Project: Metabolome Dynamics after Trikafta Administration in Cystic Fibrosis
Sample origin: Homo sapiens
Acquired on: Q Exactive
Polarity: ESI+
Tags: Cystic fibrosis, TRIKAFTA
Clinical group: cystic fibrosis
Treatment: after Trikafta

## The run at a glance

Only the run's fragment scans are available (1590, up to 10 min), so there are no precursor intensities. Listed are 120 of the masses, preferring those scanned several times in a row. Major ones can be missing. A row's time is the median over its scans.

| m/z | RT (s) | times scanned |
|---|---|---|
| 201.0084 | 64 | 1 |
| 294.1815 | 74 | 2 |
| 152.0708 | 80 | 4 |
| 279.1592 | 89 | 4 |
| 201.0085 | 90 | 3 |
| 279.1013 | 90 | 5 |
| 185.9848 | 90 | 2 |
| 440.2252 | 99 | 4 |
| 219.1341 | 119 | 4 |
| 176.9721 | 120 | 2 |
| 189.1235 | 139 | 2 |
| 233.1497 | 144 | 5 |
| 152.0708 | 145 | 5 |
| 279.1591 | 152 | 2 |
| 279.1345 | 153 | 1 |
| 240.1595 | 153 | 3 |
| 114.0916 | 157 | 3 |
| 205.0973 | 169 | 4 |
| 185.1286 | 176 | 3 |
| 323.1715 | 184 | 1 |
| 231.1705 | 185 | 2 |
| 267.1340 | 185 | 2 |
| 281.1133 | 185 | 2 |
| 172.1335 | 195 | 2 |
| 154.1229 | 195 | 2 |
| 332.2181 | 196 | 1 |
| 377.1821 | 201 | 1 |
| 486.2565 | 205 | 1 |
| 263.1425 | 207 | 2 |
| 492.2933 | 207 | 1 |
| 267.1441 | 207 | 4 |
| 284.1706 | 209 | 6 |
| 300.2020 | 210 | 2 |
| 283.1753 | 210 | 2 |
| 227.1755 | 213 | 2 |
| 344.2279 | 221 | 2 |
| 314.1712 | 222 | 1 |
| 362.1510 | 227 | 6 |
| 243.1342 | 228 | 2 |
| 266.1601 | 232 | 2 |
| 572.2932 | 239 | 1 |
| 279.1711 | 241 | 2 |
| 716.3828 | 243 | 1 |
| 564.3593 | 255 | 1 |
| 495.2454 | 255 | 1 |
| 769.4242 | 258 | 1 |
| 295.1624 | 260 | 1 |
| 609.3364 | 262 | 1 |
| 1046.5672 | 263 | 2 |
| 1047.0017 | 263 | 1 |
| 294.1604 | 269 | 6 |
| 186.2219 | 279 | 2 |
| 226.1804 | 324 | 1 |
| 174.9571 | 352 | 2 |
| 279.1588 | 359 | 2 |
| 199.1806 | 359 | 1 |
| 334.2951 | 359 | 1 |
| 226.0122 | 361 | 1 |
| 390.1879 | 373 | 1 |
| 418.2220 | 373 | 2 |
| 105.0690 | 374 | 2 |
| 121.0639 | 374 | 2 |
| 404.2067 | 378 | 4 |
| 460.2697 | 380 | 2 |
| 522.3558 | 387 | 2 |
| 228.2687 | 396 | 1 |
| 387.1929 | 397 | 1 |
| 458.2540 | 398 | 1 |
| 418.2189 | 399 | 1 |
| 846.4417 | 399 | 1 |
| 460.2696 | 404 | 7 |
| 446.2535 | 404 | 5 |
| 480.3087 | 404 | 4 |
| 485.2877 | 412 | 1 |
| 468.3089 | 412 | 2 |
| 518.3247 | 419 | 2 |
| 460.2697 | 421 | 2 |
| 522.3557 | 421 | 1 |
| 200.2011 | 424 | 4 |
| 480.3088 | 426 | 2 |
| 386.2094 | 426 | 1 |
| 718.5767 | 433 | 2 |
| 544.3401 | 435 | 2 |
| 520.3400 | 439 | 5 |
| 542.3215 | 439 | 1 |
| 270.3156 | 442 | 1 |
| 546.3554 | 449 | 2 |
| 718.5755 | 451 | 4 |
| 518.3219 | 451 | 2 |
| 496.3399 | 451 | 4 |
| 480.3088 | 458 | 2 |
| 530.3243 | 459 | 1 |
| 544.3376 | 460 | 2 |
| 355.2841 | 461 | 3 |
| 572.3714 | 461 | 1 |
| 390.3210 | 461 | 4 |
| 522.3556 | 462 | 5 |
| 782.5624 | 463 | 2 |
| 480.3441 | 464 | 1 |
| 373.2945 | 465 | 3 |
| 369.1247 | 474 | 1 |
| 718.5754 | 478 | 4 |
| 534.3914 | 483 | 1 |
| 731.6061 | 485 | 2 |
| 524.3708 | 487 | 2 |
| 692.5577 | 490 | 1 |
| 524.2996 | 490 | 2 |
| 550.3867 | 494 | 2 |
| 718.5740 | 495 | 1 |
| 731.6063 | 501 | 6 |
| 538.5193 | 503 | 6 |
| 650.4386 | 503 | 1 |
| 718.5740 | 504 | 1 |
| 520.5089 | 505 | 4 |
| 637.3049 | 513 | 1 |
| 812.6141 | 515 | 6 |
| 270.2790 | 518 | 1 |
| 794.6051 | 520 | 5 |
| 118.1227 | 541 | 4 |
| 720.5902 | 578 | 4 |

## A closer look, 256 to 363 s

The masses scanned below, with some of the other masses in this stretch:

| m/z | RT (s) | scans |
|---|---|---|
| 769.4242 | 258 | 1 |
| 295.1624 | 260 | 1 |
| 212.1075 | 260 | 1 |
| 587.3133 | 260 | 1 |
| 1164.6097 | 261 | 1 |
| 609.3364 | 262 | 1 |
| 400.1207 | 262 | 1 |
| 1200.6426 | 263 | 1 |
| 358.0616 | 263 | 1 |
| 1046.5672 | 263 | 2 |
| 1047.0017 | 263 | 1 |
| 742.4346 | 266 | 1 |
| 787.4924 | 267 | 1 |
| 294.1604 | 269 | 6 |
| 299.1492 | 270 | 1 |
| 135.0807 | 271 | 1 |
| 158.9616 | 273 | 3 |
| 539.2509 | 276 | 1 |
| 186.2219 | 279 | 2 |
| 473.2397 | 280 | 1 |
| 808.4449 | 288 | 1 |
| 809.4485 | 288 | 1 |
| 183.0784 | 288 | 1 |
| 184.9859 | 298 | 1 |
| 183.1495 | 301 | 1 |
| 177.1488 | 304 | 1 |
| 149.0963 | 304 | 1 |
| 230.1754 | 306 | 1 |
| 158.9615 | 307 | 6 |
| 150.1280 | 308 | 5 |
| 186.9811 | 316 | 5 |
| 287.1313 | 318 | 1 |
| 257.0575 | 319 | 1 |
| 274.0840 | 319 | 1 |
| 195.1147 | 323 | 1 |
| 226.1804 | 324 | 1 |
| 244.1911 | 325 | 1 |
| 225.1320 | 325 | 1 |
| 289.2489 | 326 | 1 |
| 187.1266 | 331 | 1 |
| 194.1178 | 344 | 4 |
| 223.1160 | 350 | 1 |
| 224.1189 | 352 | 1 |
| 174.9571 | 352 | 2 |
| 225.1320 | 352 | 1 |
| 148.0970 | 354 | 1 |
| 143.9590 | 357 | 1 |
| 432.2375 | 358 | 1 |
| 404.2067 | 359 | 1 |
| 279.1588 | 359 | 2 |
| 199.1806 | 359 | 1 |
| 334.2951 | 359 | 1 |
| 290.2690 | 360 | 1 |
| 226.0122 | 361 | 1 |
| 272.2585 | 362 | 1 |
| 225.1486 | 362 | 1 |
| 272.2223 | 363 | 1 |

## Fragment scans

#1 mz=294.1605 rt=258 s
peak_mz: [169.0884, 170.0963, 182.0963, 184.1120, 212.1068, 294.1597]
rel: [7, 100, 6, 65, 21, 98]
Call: [M+H]+ of ondansetron (C18H19N3O); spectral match. Cc1nccn1CC1CCc2c(c3ccccc3n2C)C1=O. Compound class: Indoles and derivatives.
Annotated peaks: m/z 170.0963 C12H12N+ (loss of C6H8N2O) | m/z 182.0963 C13H12N+ (loss of C5H8N2O) | m/z 184.1120 C13H14N+ (loss of C5H6N2O) | m/z 212.1068 C14H14NO+ (loss of C4H6N2) | m/z 294.1597 C18H20N3O+ precursor

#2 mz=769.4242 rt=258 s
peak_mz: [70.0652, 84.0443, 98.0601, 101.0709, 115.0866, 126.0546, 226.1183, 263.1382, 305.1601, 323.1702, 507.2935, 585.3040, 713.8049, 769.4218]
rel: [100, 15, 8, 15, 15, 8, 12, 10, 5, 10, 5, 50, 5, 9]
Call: C38H57N8O9+; most likely C38H56N8O9 as [M+H]+. No structure assigned. Class: Carboxylic acids and derivatives.
Annotated peaks: m/z 70.0652 C4H8N+ | m/z 84.0443 C4H6NO+ | m/z 98.0601 C5H8NO+ | m/z 101.0709 C4H9N2O+ | m/z 115.0866 C5H11N2O+ | m/z 126.0546 C6H8NO2+ | m/z 226.1183 C10H16N3O3+ | m/z 263.1382 C14H19N2O3+ | m/z 769.4218 C38H57N8O9+ precursor

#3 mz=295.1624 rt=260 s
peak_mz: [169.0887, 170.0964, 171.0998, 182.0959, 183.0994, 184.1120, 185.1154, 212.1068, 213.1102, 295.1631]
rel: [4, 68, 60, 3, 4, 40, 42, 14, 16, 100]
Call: Tentative composition C18H20N3O+. The selected precursor is its M+1 isotope peak.

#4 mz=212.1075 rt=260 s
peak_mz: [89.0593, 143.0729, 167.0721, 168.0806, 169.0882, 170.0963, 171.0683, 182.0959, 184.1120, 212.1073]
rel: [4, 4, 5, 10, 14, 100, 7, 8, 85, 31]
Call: Tentative composition C14H14NO+.
Annotated peaks: m/z 168.0806 C12H10N+ (loss of C2H4O) | m/z 169.0882 C12H11N+• | m/z 170.0963 C12H12N+ (loss of C2H2O) | m/z 182.0959 C13H12N+ (loss of CH2O) | m/z 184.1120 C13H14N+ (loss of CO) | m/z 212.1073 C14H14NO+ precursor

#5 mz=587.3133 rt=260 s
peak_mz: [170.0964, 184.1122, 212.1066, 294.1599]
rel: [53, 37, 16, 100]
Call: Ion formula C36H39N6O2+; adduct and structure open. Class: Indoles and derivatives.
Annotated peaks: m/z 170.0964 C12H12N+ | m/z 184.1122 C13H14N+ | m/z 212.1066 C14H14NO+ | m/z 294.1599 C18H20N3O+

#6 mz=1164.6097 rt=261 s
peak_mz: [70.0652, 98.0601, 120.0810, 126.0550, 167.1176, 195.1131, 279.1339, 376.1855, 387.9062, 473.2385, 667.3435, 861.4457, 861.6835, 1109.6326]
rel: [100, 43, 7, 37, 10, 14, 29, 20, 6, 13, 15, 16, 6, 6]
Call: Fragments with one fitting formula: 167.1176 C9H15N2O+, 126.0550 C6H8NO2+, 120.0810 C8H10N+, 98.0601 C5H8NO+, 70.0652 C4H8N+.

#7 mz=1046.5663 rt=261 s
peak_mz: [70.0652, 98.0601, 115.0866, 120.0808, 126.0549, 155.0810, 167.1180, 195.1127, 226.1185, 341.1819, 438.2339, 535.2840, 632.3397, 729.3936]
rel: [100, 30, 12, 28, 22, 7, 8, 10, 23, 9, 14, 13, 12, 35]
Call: Fragments with one fitting formula: 167.1180 C9H15N2O+, 126.0549 C6H8NO2+, 120.0808 C8H10N+, 115.0866 C5H11N2O+, 98.0601 C5H8NO+, 70.0652 C4H8N+.

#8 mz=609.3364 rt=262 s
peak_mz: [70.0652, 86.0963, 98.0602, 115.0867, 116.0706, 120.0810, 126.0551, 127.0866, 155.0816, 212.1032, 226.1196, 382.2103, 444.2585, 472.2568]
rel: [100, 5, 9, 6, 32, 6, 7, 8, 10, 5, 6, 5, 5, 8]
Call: Fragments with one fitting formula: 155.0816 C7H11N2O2+, 127.0866 C6H11N2O+, 126.0551 C6H8NO2+, 120.0810 C8H10N+, 116.0706 C5H10NO2+, 115.0867 C5H11N2O+, 98.0602 C5H8NO+, 86.0963 C5H12N+, 70.0652 C4H8N+.

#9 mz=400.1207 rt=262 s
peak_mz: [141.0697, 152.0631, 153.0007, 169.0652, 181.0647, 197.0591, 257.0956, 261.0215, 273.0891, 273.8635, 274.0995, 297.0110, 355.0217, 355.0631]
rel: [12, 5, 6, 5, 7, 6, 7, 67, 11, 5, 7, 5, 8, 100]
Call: Tentative composition C21H22NO5S+.
Annotated peaks: m/z 141.0697 C11H9+ | m/z 153.0007 C7H5O2S+ | m/z 169.0652 C12H9O+ | m/z 181.0647 C13H9O+ | m/z 197.0591 C13H9O2+ | m/z 257.0956 C19H13O+ | m/z 261.0215 C13H9O4S+ (loss of C8H13NO) | m/z 355.0631 C19H15O5S+ (loss of C2H7N)

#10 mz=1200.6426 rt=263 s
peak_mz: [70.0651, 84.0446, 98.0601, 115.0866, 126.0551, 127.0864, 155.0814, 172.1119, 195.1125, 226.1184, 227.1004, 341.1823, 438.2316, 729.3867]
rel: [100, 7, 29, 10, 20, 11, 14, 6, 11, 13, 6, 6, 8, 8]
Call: Tentative composition C59H86N13O14+.
Annotated peaks: m/z 70.0651 C4H8N+ | m/z 84.0446 C4H6NO+ | m/z 98.0601 C5H8NO+ | m/z 115.0866 C5H11N2O+ | m/z 126.0551 C6H8NO2+ | m/z 127.0864 C6H11N2O+ | m/z 155.0814 C7H11N2O2+ | m/z 172.1119 C12H14N+ | m/z 195.1125 C10H15N2O2+ | m/z 226.1184 C10H16N3O3+

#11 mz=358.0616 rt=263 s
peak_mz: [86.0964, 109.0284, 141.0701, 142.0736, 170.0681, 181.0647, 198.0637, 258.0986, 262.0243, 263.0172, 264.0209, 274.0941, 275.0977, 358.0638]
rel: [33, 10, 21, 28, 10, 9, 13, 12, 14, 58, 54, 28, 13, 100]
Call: Reads as metal adduct ion.

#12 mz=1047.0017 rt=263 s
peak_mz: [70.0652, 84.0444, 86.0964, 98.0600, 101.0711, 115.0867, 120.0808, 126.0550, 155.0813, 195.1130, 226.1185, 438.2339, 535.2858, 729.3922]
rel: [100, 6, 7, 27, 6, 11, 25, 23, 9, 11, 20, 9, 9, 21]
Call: Fragments with one fitting formula: 155.0813 C7H11N2O2+, 126.0550 C6H8NO2+, 120.0808 C8H10N+, 115.0867 C5H11N2O+, 101.0711 C4H9N2O+, 98.0600 C5H8NO+, 86.0964 C5H12N+, 84.0444 C4H6NO+, 70.0652 C4H8N+.

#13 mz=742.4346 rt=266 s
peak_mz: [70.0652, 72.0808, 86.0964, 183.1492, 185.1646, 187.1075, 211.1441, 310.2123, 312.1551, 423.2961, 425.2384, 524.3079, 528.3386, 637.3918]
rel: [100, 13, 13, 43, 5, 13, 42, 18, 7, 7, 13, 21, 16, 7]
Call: C34H60N7O11+; most likely C34H59N7O11 as [M+H]+. No structure assigned. Class: Carboxylic acids and derivatives.
Annotated peaks: m/z 70.0652 C4H8N+ | m/z 72.0808 C4H10N+ | m/z 86.0964 C5H12N+ | m/z 183.1492 C10H19N2O+ | m/z 185.1646 C10H21N2O+ | m/z 187.1075 C8H15N2O3+ | m/z 211.1441 C11H19N2O2+ | m/z 310.2123 C16H28N3O3+ | m/z 312.1551 C14H22N3O5+ | m/z 637.3918 C31H53N6O8+ (loss of C3H7NO3)

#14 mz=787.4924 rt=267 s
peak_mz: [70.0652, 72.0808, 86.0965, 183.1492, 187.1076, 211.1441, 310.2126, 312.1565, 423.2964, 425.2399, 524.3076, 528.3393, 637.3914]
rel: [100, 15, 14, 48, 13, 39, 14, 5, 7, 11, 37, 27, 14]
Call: Tentative composition C36H67N8O11+.
Annotated peaks: m/z 70.0652 C4H8N+ | m/z 72.0808 C4H10N+ | m/z 86.0965 C5H12N+ | m/z 183.1492 C10H19N2O+ | m/z 187.1076 C8H15N2O3+ | m/z 211.1441 C11H19N2O2+ | m/z 310.2126 C16H28N3O3+ | m/z 637.3914 C31H53N6O8+ (loss of C5H14N2O3)

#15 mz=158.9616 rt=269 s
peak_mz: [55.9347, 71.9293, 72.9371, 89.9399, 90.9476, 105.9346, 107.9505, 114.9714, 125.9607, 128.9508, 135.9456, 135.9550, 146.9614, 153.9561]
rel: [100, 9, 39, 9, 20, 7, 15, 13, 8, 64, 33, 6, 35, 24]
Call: Reads as salt cluster ion.

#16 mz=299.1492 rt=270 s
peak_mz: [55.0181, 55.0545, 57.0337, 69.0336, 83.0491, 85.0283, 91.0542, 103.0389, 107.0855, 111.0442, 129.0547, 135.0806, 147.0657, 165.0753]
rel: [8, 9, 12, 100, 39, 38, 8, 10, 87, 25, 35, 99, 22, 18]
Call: C15H23O6+; most likely C15H22O6 as [M+H]+. No structure assigned.
Annotated peaks: m/z 55.0181 C3H3O+ | m/z 55.0545 C4H7+ | m/z 57.0337 C3H5O+ | m/z 69.0336 C4H5O+ | m/z 83.0491 C5H7O+ | m/z 85.0283 C4H5O2+ | m/z 91.0542 C7H7+ | m/z 103.0389 C4H7O3+ (loss of C11H16O3) | m/z 107.0855 C8H11+ (loss of C7H12O6) | m/z 111.0442 C6H7O2+ (loss of C9H16O4) | m/z 129.0547 C6H9O3+ (loss of C9H14O3) | m/z 135.0806 C9H11O+ (loss of C6H12O5) | m/z 147.0657 C6H11O4+ (loss of C9H12O2) | m/z 165.0753 C6H13O5+ (loss of C9H10O)
Chance of each structure for C15H22O6 [M+H]+: Cc1ccc(C2OCC(O)C(C(O)C(O)CO)O2)cc1C 0.14 | Cc1ccc(C2OC(CO)C(O)C(C(O)CO)O2)cc1C 0.11 | Cc1ccc(C2OCC(O)C(C(O)C(O)CO)O2)c(C)c1 0.05 | none of these 0.70

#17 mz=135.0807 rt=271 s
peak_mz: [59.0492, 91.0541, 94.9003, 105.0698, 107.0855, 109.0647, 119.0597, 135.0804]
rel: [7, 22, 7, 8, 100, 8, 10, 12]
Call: C9H11O+; most likely C9H10O as [M+H]+. No structure assigned. Class: Benzene and substituted derivatives.
Annotated peaks: m/z 59.0492 C3H7O+ (loss of C6H4) | m/z 91.0541 C7H7+ (loss of C2H4O) | m/z 105.0698 C8H9+ (loss of CH2O) | m/z 107.0855 C8H11+ (loss of CO) | m/z 109.0647 C7H9O+ (loss of C2H2) | m/z 135.0804 C9H11O+ precursor
Chance of each structure for C9H10O [M+H]+: 3,4-Dimethylbenzaldehyde, Cc1ccc(C=O)cc1C 0.15 | 2,4-Dimethylbenzaldehyde, Cc1ccc(C=O)c(C)c1 0.07 | 3,5-Dimethylbenzaldehyde, Cc1cc(C)cc(C=O)c1 0.04 | none of these 0.74

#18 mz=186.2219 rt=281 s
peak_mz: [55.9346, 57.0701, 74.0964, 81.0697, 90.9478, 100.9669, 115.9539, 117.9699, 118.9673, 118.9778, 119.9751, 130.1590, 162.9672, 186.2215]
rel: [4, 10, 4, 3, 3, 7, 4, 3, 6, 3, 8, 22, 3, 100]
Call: Ion formula C12H28N+; adduct and structure open.

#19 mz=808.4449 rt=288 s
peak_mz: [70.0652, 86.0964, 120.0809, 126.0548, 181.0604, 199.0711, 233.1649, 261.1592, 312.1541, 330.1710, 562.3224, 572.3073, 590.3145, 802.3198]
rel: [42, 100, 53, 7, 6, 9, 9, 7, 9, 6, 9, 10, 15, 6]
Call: C38H62N7O12+; most likely C38H61N7O12 as [M+H]+. No structure assigned.
Annotated peaks: m/z 70.0652 C4H8N+ | m/z 86.0964 C5H12N+ | m/z 120.0809 C8H10N+ | m/z 126.0548 C6H8NO2+ | m/z 181.0604 C8H9N2O3+ | m/z 199.0711 C8H11N2O4+ | m/z 233.1649 C14H21N2O+ | m/z 261.1592 C15H21N2O2+ | m/z 590.3145 C24H44N7O10+

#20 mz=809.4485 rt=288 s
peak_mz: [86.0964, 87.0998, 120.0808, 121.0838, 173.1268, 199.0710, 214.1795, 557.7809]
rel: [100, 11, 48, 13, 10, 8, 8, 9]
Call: C38H62N7O12+; most likely C38H61N7O12 as [M+H]+. No structure assigned. The selected precursor is its M+1 isotope peak.

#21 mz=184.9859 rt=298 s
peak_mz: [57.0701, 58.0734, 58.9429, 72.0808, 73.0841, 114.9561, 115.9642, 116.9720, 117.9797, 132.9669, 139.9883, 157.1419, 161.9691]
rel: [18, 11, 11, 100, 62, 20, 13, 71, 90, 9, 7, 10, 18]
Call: Reads as inorganic or metal-containing ion.

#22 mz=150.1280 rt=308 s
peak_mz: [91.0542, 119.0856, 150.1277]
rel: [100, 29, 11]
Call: Ion formula C10H16N+; adduct and structure open. Class: Benzene and substituted derivatives.
Annotated peaks: m/z 91.0542 C7H7+ (loss of C3H9N) | m/z 119.0856 C9H11+ (loss of CH5N) | m/z 150.1277 C10H16N+ precursor

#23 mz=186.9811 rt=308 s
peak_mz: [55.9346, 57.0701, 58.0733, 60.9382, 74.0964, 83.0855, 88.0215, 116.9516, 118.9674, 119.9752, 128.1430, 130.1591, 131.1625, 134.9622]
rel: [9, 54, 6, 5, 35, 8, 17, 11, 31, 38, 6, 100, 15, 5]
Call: Reads as inorganic or metal-containing ion. This scan alone may not settle the call.

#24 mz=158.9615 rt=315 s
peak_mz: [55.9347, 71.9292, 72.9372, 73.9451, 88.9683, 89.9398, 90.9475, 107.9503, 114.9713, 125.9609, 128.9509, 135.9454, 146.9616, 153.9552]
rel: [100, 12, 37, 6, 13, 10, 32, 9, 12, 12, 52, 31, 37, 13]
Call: Reads as salt cluster ion.

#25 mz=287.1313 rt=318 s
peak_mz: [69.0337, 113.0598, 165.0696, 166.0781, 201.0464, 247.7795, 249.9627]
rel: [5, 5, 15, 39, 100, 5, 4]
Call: Likely 1-[(4-Chlorophenyl)phenylmethyl]piperazine, Clc1ccc(C(c2ccccc2)N2CCNCC2)cc1 or a close isomer (C17H19ClN2, [M+H]+). Class: Benzene and substituted derivatives.
Annotated peaks: m/z 165.0696 C13H9+ (loss of C4H11ClN2) | m/z 166.0781 C13H10+• | m/z 201.0464 C13H10Cl+ (loss of C4H10N2)
Chance of each structure for C17H19ClN2 [M+H]+: 1-[(4-Chlorophenyl)phenylmethyl]piperazine, Clc1ccc(C(c2ccccc2)N2CCNCC2)cc1 0.29 | none of these 0.71

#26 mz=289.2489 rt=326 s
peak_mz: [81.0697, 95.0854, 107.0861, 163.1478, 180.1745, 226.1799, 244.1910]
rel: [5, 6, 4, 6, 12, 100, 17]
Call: Tentative composition C15H33N2O3+.
Annotated peaks: m/z 81.0697 C6H9+ | m/z 95.0854 C7H11+ | m/z 107.0861 C8H11+ | m/z 163.1478 C12H19+ | m/z 180.1745 C12H22N+ | m/z 226.1799 C13H24NO2+ | m/z 244.1910 C13H26NO3+ (loss of C2H7N)

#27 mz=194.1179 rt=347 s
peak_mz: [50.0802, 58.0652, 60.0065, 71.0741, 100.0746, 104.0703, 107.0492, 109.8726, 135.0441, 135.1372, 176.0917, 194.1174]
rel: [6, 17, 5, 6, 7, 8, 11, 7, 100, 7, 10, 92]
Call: Tentatively (4-carboxyphenyl)methyl-trimethylazanium, C[N+](C)(C)Cc1ccc(C(=O)O)cc1 (C11H16NO2, [M]+).
Annotated peaks: m/z 58.0652 C3H8N+ (loss of C8H8O2) | m/z 104.0703 C4H10NO2+ (loss of C7H6) | m/z 107.0492 C7H7O+ (loss of C4H9NO) | m/z 135.0441 C8H7O2+ (loss of C3H9N) | m/z 194.1174 C11H16NO2+ precursor
Chance of each structure for C11H16NO2 [M]+: (4-carboxyphenyl)methyl-trimethylazanium, C[N+](C)(C)Cc1ccc(C(=O)O)cc1 0.55 | (3-carboxyphenyl)methyl-trimethylazanium, C[N+](C)(C)Cc1cccc(C(=O)O)c1 0.06 | none of these 0.39

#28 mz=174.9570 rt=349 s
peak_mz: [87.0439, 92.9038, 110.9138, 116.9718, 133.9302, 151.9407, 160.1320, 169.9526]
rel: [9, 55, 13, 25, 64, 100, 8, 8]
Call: Reads as inorganic or metal-containing ion.

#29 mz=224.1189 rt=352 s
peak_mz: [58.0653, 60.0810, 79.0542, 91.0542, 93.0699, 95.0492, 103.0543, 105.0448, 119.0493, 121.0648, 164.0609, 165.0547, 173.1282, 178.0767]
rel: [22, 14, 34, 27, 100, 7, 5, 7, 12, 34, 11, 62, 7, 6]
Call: Fragments with one fitting formula: 105.0448 C6H5N2+, 103.0543 C8H7+, 93.0699 C7H9+, 91.0542 C7H7+, 79.0542 C6H7+, 60.0810 C3H10N+, 58.0653 C3H8N+.

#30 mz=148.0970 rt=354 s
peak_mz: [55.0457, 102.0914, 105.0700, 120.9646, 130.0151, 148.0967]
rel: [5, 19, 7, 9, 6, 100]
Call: Ion formula C6H14NO3+; adduct and structure open.

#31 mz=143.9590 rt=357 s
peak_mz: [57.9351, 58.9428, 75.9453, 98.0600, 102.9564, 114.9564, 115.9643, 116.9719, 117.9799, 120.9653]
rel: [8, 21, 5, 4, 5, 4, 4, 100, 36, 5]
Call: Reads as inorganic or metal-containing ion.

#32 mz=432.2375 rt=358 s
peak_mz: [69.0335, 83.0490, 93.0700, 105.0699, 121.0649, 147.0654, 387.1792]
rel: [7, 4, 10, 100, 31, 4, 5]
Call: Tentative composition C24H34NO6+.
Annotated peaks: m/z 69.0335 C4H5O+ | m/z 83.0490 C5H7O+ | m/z 93.0700 C7H9+ | m/z 105.0699 C8H9+ | m/z 121.0649 C8H9O+ | m/z 147.0654 C6H11O4+ | m/z 387.1792 C22H27O6+ (loss of C2H7N)

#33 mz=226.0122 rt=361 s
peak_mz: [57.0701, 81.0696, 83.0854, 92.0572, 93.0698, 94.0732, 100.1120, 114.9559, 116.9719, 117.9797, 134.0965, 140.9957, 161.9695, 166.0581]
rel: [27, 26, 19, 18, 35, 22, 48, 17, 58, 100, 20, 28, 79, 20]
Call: Reads as inorganic or metal-containing ion. This scan alone may not settle the call.

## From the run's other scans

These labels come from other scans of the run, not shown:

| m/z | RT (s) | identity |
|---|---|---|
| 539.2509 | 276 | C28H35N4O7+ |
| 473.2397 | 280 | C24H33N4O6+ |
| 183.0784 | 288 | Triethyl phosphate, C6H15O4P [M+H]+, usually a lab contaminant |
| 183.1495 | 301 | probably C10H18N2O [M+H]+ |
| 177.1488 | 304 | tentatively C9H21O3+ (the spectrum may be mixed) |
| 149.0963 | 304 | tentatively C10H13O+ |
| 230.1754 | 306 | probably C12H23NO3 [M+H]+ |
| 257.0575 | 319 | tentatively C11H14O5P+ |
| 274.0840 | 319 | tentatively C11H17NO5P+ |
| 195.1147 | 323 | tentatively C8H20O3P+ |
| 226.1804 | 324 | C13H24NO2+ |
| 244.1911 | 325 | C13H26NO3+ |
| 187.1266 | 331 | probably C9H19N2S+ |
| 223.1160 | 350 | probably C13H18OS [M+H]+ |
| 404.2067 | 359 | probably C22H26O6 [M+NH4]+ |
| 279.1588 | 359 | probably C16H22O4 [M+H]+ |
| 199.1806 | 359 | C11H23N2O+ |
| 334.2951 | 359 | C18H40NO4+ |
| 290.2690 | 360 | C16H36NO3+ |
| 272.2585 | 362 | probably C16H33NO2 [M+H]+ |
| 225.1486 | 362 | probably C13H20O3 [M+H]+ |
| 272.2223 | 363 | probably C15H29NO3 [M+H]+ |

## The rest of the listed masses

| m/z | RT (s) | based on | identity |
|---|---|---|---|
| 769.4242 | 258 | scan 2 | probably C38H56N8O9 [M+H]+ |
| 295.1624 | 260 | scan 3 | perhaps an isotope peak of C18H20N3O+ |
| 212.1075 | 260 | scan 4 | tentatively C14H14NO+ |
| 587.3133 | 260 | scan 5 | C36H39N6O2+ |
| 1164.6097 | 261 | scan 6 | unknown |
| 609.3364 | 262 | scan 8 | unknown |
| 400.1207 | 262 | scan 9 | tentatively C21H22NO5S+ |
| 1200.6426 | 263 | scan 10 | tentatively C59H86N13O14+ |
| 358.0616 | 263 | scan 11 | probably a metal adduct ion |
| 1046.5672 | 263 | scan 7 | unknown |
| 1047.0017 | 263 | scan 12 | unknown |
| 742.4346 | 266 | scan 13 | probably C34H59N7O11 [M+H]+ |
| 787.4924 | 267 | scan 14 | tentatively C36H67N8O11+ |
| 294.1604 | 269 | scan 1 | putatively ondansetron, C18H19N3O [M+H]+ |
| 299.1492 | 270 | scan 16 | probably C15H22O6 [M+H]+ |
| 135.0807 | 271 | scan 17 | probably C9H10O [M+H]+ |
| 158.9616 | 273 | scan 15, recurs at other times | probably a salt cluster ion (perhaps background, or a peak's tail) |
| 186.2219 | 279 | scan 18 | probably C12H28N+ |
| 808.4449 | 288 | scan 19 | probably C38H61N7O12 [M+H]+ |
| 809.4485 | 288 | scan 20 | perhaps an isotope peak of C38H62N7O12+ |
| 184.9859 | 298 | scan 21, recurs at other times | probably an inorganic or metal-containing ion (perhaps background, or a peak's tail) |
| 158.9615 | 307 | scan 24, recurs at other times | probably a salt cluster ion (perhaps background, or a peak's tail) |
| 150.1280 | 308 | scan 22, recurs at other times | C10H16N+ (perhaps background, or a peak's tail) |
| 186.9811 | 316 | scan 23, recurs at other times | probably an inorganic or metal-containing ion (perhaps background, or a peak's tail) |
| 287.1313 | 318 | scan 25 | likely 1-[(4-Chlorophenyl)phenylmethyl]piperazine or an isomer, C17H19ClN2 [M+H]+ |
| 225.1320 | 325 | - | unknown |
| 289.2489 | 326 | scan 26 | tentatively C15H33N2O3+ |
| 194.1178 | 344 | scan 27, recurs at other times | tentatively (4-carboxyphenyl)methyl-trimethylazanium, C11H16NO2 [M]+, usually a lab contaminant (perhaps background, or a peak's tail) |
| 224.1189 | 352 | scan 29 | unknown |
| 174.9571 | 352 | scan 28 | probably an inorganic or metal-containing ion |
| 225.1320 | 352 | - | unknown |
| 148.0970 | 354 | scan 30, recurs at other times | probably C6H14NO3+ (perhaps background, or a peak's tail) |
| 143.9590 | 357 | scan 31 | probably an inorganic or metal-containing ion |
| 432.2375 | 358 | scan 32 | tentatively C24H34NO6+ |
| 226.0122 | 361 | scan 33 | probably an inorganic or metal-containing ion |